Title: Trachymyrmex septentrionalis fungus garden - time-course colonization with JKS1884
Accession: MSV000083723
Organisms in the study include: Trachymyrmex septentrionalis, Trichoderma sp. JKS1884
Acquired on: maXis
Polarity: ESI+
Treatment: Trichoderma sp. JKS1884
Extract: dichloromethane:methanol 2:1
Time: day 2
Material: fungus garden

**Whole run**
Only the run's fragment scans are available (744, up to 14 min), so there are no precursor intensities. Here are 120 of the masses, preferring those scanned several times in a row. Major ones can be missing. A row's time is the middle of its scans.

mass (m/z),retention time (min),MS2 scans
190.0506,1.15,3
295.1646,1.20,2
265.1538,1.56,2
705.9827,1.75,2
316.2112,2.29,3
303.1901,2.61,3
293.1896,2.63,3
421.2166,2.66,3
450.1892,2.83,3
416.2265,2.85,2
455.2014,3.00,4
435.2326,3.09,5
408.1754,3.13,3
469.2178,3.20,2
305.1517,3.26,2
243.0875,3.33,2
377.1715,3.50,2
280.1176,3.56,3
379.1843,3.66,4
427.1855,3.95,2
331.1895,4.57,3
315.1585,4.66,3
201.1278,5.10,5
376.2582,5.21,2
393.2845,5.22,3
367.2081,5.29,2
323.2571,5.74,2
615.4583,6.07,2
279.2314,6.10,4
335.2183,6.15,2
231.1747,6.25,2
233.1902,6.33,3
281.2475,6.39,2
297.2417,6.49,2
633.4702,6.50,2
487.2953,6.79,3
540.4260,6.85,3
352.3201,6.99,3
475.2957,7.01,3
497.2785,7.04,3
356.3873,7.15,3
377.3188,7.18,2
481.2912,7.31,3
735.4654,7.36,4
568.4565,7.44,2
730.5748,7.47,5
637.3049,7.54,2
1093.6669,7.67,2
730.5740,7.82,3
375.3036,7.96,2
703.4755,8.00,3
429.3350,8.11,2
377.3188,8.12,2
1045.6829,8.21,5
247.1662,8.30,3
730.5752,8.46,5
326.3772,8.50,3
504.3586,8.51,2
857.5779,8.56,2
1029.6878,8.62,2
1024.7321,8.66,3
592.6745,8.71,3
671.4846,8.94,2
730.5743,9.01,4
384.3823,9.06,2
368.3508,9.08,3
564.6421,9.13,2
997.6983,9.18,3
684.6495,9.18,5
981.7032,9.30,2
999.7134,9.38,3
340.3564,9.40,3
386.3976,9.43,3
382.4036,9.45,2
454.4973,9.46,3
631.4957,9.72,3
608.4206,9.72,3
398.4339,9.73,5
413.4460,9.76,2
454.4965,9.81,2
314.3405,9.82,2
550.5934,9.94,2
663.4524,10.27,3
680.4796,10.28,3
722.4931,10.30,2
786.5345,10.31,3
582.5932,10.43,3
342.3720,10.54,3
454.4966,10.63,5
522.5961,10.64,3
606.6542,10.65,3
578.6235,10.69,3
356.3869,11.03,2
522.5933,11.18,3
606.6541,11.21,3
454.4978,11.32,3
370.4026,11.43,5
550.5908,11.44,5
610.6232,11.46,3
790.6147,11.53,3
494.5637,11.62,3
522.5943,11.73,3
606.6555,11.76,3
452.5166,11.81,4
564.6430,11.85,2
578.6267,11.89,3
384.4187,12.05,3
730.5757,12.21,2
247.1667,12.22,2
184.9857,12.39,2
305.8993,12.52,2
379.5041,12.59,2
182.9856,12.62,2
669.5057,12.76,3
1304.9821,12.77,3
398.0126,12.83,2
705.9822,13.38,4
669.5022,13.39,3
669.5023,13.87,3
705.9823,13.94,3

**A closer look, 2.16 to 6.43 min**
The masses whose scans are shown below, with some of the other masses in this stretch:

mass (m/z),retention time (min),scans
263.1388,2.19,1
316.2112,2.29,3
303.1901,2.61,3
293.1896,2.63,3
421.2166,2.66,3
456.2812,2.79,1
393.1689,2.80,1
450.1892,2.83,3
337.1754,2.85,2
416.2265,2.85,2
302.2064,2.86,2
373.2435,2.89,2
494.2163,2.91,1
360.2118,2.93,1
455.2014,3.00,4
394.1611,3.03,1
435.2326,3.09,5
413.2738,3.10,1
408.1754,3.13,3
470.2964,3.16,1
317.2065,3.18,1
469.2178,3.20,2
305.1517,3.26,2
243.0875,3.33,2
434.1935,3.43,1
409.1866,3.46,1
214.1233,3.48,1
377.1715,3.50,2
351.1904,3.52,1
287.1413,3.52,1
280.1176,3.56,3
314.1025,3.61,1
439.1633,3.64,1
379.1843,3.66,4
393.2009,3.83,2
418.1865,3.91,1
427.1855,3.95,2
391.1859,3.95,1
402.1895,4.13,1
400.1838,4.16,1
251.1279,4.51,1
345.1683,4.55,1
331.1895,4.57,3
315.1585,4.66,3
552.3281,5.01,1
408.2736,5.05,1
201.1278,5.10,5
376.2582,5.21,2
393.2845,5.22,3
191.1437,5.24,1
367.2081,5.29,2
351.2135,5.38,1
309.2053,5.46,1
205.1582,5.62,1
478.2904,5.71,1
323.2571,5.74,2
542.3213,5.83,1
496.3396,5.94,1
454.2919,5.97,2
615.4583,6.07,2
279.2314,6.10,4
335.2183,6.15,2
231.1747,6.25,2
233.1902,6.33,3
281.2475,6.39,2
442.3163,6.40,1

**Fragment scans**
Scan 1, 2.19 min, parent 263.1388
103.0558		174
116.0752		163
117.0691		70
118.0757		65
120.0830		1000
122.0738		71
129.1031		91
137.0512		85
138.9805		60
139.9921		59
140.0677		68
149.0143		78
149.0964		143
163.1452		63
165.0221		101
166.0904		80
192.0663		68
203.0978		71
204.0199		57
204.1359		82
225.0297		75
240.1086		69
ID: C14H19N2O3+; most likely C14H18N2O3 as [M+H]+. No structure assigned. Some main peaks are unassigned, so the spectrum may be mixed.

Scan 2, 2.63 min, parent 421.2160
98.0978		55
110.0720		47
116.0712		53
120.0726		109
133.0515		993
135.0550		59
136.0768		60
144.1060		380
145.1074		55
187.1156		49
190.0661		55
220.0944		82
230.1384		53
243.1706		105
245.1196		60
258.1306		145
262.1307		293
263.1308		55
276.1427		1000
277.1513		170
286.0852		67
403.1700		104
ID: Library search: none. Formula: undetermined. Small ions: 136.0768 C8H10NO+, 116.0712 C5H10NO2+, 98.0978 C6H12N+.

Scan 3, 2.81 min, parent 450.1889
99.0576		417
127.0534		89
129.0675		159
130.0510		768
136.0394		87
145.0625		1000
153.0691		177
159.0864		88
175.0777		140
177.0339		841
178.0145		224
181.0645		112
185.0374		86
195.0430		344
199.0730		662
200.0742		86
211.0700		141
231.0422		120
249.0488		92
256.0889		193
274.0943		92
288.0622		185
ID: C18H32N3O8S+; most likely C18H31N3O8S as [M+H]+. No structure assigned. (p = 0.97). Likely class: Carboxylic acids and derivatives.
Peaks: 129.0675 C5H9N2O2+; 130.0510 C5H8NO3+; 136.0394 C7H6NO2+; 145.0625 C5H9N2O3+; 153.0691 C4H13N2O2S+; 199.0730 C8H11N2O4+; 231.0422 C11H7N2O4+; 256.0889 C11H16N2O3S+•; 274.0943 C11H16NO7+

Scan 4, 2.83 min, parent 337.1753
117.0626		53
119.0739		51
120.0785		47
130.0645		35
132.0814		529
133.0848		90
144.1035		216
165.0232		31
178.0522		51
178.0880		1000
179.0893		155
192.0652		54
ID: C17H25N2O5+; most likely C17H24N2O5 as [M+H]+. No structure assigned. (p = 0.98).
Peaks: 132.0814 C9H10N+; 144.1035 C7H14NO2+; 178.0880 C10H12NO2+; 192.0652 C10H10NO3+
Structure candidates for C17H24N2O5 [M+H]+, most likely first: CC(C)CC(NC(=O)C(Cc1ccccc1)NCC(=O)O)C(=O)O 0.49; CC(C)CC(NC(=O)CNC(Cc1ccccc1)C(=O)O)C(=O)O (in silico) 0.05; not listed 0.46

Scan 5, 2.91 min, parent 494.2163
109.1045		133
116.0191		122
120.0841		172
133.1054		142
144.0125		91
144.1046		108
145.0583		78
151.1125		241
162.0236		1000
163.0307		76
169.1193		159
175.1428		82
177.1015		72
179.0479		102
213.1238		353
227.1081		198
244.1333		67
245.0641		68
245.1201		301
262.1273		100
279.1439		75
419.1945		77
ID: C20H36N3O9S+; most likely C20H35N3O9S as [M+H]+. No structure assigned. (p = 0.71).
Peaks: 120.0841 C5H14NS+; 133.1054 C7H17S+; 144.0125 C5H6NO2S+; 151.1125 C10H15O+; 162.0236 C5H8NO3S+; 213.1238 C10H17N2O3+; 244.1333 C15H18NO2+; 262.1273 C15H20NOS+

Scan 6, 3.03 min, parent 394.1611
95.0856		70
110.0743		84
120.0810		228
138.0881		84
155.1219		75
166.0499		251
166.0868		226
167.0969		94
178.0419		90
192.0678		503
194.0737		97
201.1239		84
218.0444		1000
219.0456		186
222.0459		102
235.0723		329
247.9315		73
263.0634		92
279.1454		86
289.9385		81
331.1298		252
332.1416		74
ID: Tentative composition C21H25NNaO5+. (p = 0.58).
Peaks: 95.0856 C7H11+; 120.0810 C8H10N+; 166.0499 C8H8NO3+; 166.0868 C9H12NO2+; 192.0678 C10H10NO3+

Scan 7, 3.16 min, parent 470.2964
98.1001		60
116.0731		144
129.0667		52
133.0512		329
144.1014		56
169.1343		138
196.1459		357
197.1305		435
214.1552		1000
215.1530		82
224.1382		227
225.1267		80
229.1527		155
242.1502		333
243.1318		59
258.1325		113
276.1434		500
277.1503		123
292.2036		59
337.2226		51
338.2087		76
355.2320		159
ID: C22H40N5O6+; most likely C22H39N5O6 as [M+H]+. No structure assigned. (p = 0.99).
Peaks: 129.0667 C5H9N2O2+; 169.1343 C9H17N2O+; 196.1459 C10H18N3O+; 197.1305 C10H17N2O2+; 214.1552 C10H20N3O2+; 242.1502 C11H20N3O3+; 243.1318 C6H19N4O6+; 258.1325 C10H18N4O4+•; 277.1503 C10H21N4O5+; 292.2036 C16H26N3O2+; 338.2087 C17H28N3O4+
Structure candidates for C22H39N5O6 [M+H]+, most likely first: Gln-Leu-Leu-Pro, CC(C)CC(NC(=O)C(N)CCC(N)=O)C(=O)NC(CC(C)C)C(=O)N1CCCC1C(=O)O 0.09; CCC(C)C(NC(=O)C(N)CCC(N)=O)C(=O)NC(CC(C)C)C(=O)N1CCCC1C(=O)O (in silico) 0.03; not listed 0.88

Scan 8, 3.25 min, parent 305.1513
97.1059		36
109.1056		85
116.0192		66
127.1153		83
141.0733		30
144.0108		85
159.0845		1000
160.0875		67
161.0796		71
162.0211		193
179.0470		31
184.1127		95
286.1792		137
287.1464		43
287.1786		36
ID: C13H25N2O4S+; most likely C13H24N2O4S as [M+H]+. No structure assigned. A better scan would help confirm this. (p = 0.82).
Peaks: 159.0845 C8H15OS+
Structure candidates for C13H24N2O4S [M+H]+, most likely first: CCCCCC(=O)CCSCC(N)C(=O)NCC(=O)O (in silico) 0.18; not listed 0.82

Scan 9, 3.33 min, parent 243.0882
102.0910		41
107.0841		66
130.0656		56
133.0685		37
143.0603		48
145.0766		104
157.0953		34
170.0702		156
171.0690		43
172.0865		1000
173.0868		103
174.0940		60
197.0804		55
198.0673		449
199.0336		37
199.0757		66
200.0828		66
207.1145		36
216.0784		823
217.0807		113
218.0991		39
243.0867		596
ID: lumichrome, C12H10N4O2, [M+H]+, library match (level 2). SMILES Cc1cc2nc3[nH]c(=O)[nH]c(=O)c3nc2cc1C.
Peaks: 130.0656 C9H8N+; 145.0766 C9H9N2+ loss of C3H2N2O2; 198.0673 C11H8N3O+ loss of CH3NO; 200.0828 C11H10N3O+ loss of HNCO; 216.0784 C11H10N3O2+ loss of HCN; 243.0867 precursor

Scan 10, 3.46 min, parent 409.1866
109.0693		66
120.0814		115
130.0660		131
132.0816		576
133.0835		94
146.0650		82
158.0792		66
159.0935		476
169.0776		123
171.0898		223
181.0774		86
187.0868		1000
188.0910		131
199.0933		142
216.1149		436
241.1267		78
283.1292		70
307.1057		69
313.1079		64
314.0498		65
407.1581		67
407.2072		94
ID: Composition C22H25N4O4+; not identified further. (p = 0.99).
Peaks: 120.0814 C8H10N+; 130.0660 C9H8N+; 132.0816 C9H10N+; 159.0935 C10H11N2+; 169.0776 C11H9N2+; 181.0774 C12H9N2+; 187.0868 C11H11N2O+; 216.1149 C12H14N3O+

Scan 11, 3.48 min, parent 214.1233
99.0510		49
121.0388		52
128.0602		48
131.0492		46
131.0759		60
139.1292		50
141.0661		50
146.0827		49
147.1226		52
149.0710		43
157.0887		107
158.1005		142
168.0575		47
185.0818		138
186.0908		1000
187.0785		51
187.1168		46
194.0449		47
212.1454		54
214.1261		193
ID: Tentative composition C14H16NO+. The call may need more than this one scan.

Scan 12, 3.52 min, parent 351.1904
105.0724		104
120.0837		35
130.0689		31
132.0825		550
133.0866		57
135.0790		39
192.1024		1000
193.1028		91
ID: C18H27N2O5+; most likely C18H26N2O5 as [M+H]+. No structure assigned. (p = 0.93).
Peaks: 132.0825 C9H10N+; 192.1024 C11H14NO2+
Structure candidates for C18H26N2O5 [M+H]+, most likely first: CC(C)CC(NC(=O)C(Cc1ccccc1)NCCC(=O)O)C(=O)O 0.37; not listed 0.63

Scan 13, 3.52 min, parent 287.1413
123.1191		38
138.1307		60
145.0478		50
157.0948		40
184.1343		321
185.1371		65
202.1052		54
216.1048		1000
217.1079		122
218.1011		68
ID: Tentative composition C16H19N2O3+. Some main peaks are unassigned, so the spectrum may be mixed.

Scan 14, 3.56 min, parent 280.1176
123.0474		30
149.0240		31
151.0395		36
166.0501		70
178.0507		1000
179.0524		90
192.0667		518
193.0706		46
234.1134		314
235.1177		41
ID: C14H18NO5+; most likely C14H17NO5 as [M+H]+. No structure assigned. (p = 1.00). Likely class: Carboxylic acids and derivatives.
Peaks: 166.0501 C8H8NO3+; 178.0507 C9H8NO3+; 192.0667 C10H10NO3+ loss of C4H8O2; 234.1134 C13H16NO3+ loss of CH2O2
Structure candidates for C14H17NO5 [M+H]+, most likely first: CC(C)CC(C(=O)O)N1Cc2c(O)cc(O)cc2C1=O (in silico) 0.22; not listed 0.78

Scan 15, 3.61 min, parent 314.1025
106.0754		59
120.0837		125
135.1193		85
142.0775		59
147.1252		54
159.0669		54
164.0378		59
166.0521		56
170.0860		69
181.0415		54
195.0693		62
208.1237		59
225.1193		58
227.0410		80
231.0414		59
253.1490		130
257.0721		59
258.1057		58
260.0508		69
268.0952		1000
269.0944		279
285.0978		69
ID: Composition C17H16NO5+; not identified further. A better scan would help confirm this.

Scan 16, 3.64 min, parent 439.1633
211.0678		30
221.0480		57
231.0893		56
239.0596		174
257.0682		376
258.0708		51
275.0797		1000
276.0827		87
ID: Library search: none. Tentative formulas, best first: C19H27N4O6S+ 0.12.

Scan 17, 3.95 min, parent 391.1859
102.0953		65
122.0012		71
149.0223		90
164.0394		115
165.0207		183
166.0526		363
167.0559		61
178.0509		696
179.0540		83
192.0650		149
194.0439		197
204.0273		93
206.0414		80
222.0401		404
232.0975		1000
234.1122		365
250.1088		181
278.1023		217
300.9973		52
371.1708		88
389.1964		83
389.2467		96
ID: Tentative composition C20H27N2O6+. (p = 0.53).
Peaks: 166.0526 C11H6N2+•; 178.0509 C9H8NO3+; 222.0401 C10H8NO5+; 232.0975 C13H14NO3+; 234.1122 C13H16NO3+; 250.1088 C13H16NO4+; 278.1023 C14H16NO5+

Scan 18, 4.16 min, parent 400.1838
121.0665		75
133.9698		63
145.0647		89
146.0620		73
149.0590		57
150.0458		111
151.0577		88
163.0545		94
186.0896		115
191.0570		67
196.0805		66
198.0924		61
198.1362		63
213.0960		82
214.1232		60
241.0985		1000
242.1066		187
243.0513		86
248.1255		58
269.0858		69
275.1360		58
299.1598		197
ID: Tentative composition C21H26N3O5+. A better scan would help confirm this. (p = 0.84).
Peaks: 121.0665 C8H9O+; 145.0647 C10H9O+; 163.0545 C13H7+; 198.0924 C13H12NO+; 214.1232 C14H16NO+; 241.0985 C14H13N2O2+; 242.1066 C14H14N2O2+•; 248.1255 C9H18N3O5+

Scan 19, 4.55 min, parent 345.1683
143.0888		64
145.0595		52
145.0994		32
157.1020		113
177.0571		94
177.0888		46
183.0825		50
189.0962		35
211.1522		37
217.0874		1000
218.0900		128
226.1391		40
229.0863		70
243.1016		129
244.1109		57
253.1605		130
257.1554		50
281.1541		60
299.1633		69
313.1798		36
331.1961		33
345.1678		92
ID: C20H25O5+; most likely C20H24O5 as [M+H]+. No structure assigned. (p = 0.95).
Peaks: 157.1020 C12H13+; 183.0825 C13H11O+; 217.0874 C13H13O3+; 229.0863 C14H13O3+; 243.1016 C15H15O3+; 253.1605 C18H21O+ loss of C2H4O4; 257.1554 C17H21O2+ loss of C3H4O3; 281.1541 C19H21O2+ loss of CH2O2 + H2O; 345.1678 precursor
Structure candidates for C20H24O5 [M+H]+, most likely first: CC(C(=O)O)c1ccc2c(c1)C(=O)CC1C(C)(C(=O)O)CCCC21C (in silico) 0.19; CC1(C(=O)O)CCCC2(C)C3=C(CCC12)C(=O)C1=C(CC3)C(=O)OC1 0.05; not listed 0.76

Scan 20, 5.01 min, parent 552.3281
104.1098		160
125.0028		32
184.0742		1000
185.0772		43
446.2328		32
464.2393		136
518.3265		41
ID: C26H51NO9P+; most likely C26H50NO9P as [M+H]+. No structure assigned. (p = 0.98).
Peaks: 184.0742 C5H15NO4P+

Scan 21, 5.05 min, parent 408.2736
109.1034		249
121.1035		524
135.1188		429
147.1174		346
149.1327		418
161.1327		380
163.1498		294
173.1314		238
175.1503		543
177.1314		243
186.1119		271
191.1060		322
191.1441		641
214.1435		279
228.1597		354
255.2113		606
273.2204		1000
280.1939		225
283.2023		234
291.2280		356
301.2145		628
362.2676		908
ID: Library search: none. Formula: undetermined. Small ions: 163.1498 C12H19+, 161.1327 C12H17+, 149.1327 C11H17+, 147.1174 C11H15+.

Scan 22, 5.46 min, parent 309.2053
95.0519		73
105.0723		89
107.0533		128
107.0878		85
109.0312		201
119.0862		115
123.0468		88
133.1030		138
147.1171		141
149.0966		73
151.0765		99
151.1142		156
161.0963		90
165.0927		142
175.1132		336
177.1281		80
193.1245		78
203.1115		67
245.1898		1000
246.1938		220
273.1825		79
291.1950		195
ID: Composition C18H29O4+; not identified further. (p = 1.00).
Peaks: 119.0862 C9H11+; 147.1171 C11H15+; 149.0966 C10H13O+; 151.0765 C9H11O2+; 161.0963 C11H13O+; 165.0927 C10H13O2+; 175.1132 C12H15O+; 177.1281 C12H17O+; 193.1245 C12H17O2+; 245.1898 C17H25O+ loss of CH2O2 + H2O; 291.1950 C18H27O3+ loss of H2O

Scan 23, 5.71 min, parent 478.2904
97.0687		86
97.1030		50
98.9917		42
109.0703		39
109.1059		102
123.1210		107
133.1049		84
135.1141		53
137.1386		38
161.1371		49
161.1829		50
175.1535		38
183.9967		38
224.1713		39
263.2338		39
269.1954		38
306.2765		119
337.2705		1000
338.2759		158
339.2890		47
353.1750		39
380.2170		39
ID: Composition C23H45NO7P+; not identified further. A better scan would help confirm this.

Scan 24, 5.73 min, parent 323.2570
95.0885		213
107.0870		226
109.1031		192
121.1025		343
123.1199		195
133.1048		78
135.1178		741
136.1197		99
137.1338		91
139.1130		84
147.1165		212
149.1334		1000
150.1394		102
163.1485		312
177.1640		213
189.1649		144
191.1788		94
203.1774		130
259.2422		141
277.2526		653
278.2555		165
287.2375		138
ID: Tentative: Imbricatolic Acid (C20H34O3, [M+H]+), C=C1CCC2C(C)(C(=O)O)CCCC2(C)C1CCC(C)CCO, or a close isomer.
Peaks: 107.0870 C8H11+; 121.1025 C9H13+; 135.1178 C10H15+; 137.1338 C10H17+; 139.1130 C9H15O+; 147.1165 C11H15+; 149.1334 C11H17+; 163.1485 C12H19+; 177.1640 C13H21+; 189.1649 C14H21+; 259.2422 C19H31+ loss of CH2O2 + H2O; 277.2526 C19H33O+ loss of CH2O2; 287.2375 C20H31O+ loss of 2 H2O

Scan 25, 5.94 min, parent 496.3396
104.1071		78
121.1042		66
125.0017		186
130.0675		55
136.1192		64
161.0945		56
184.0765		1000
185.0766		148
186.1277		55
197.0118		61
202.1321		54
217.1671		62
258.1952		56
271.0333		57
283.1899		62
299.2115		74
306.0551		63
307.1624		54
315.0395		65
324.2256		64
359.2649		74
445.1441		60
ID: Composition C24H51NO7P+; not identified further. (p = 0.99).
Peaks: 104.1071 C5H14NO+; 184.0765 C12H10NO+; 186.1277 C13H16N+

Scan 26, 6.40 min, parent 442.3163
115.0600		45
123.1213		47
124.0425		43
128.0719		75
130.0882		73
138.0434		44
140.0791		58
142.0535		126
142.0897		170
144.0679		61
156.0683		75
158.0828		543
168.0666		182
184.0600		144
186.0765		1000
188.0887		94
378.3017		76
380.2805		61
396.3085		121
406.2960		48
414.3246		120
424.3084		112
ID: Tentative composition C24H44NO6+. (p = 0.78).
Peaks: 128.0719 C6H10NO2+; 158.0828 C7H12NO3+; 168.0666 C8H10NO3+; 186.0765 C8H12NO4+; 378.3017 C23H40NO3+ loss of CH2O2 + H2O; 380.2805 C22H38NO4+ loss of C2H6O2; 406.2960 C24H40NO4+ loss of 2 H2O; 414.3246 C23H44NO5+ loss of CO; 424.3084 C24H42NO5+ loss of H2O

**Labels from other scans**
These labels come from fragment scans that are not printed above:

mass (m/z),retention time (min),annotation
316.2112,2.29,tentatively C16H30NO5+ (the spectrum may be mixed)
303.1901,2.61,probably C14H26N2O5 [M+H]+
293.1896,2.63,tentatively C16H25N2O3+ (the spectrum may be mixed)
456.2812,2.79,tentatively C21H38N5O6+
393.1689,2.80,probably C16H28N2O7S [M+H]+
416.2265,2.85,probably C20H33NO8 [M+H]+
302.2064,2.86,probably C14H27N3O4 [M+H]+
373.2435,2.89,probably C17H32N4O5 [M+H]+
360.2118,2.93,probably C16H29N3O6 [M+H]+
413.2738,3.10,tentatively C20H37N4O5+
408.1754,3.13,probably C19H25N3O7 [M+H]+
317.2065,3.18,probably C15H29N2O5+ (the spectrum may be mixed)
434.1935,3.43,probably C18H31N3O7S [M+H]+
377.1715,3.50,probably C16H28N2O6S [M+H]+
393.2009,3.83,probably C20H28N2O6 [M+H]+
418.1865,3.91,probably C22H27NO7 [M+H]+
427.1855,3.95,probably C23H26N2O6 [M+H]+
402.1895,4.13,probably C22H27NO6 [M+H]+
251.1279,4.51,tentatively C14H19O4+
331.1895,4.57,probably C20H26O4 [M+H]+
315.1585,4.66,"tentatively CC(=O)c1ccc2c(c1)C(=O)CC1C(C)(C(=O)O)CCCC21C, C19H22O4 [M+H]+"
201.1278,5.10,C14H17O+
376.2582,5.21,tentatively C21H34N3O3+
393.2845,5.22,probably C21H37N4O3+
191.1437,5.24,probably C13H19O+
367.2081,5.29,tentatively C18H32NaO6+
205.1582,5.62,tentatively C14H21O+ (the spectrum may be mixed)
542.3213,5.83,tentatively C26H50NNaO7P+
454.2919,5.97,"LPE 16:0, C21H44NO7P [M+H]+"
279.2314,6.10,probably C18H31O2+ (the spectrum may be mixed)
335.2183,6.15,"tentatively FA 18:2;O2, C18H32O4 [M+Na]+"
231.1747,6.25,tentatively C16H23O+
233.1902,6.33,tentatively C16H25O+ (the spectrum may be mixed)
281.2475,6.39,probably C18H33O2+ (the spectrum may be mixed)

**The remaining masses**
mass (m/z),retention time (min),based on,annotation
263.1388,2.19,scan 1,probably C14H18N2O3 [M+H]+ (the spectrum may be mixed)
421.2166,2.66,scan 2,unknown
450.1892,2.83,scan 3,probably C18H31N3O8S [M+H]+
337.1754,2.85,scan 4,probably C17H24N2O5 [M+H]+
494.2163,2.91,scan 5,probably C20H35N3O9S [M+H]+
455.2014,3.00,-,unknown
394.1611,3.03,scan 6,tentatively C21H25NNaO5+
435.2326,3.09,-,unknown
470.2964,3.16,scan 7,probably C22H39N5O6 [M+H]+
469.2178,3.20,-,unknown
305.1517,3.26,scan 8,probably C13H24N2O4S [M+H]+
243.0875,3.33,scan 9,"putatively lumichrome, C12H10N4O2 [M+H]+"
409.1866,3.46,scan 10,C22H25N4O4+
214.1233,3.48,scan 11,tentatively C14H16NO+
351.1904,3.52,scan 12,probably C18H26N2O5 [M+H]+
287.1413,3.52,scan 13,tentatively C16H19N2O3+ (the spectrum may be mixed)
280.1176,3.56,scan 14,probably C14H17NO5 [M+H]+
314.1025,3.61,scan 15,probably C17H16NO5+
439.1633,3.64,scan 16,unknown
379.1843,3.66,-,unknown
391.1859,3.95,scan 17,tentatively C20H27N2O6+
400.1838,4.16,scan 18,tentatively C21H26N3O5+
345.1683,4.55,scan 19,probably C20H24O5 [M+H]+
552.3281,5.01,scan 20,probably C26H50NO9P [M+H]+
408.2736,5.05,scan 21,unknown
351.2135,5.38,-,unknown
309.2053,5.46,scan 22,C18H29O4+
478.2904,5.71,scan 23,probably C23H45NO7P+
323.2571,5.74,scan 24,"tentatively Imbricatolic Acid or an isomer, C20H34O3 [M+H]+"
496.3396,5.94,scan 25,C24H51NO7P+
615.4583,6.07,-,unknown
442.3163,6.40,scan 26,tentatively C24H44NO6+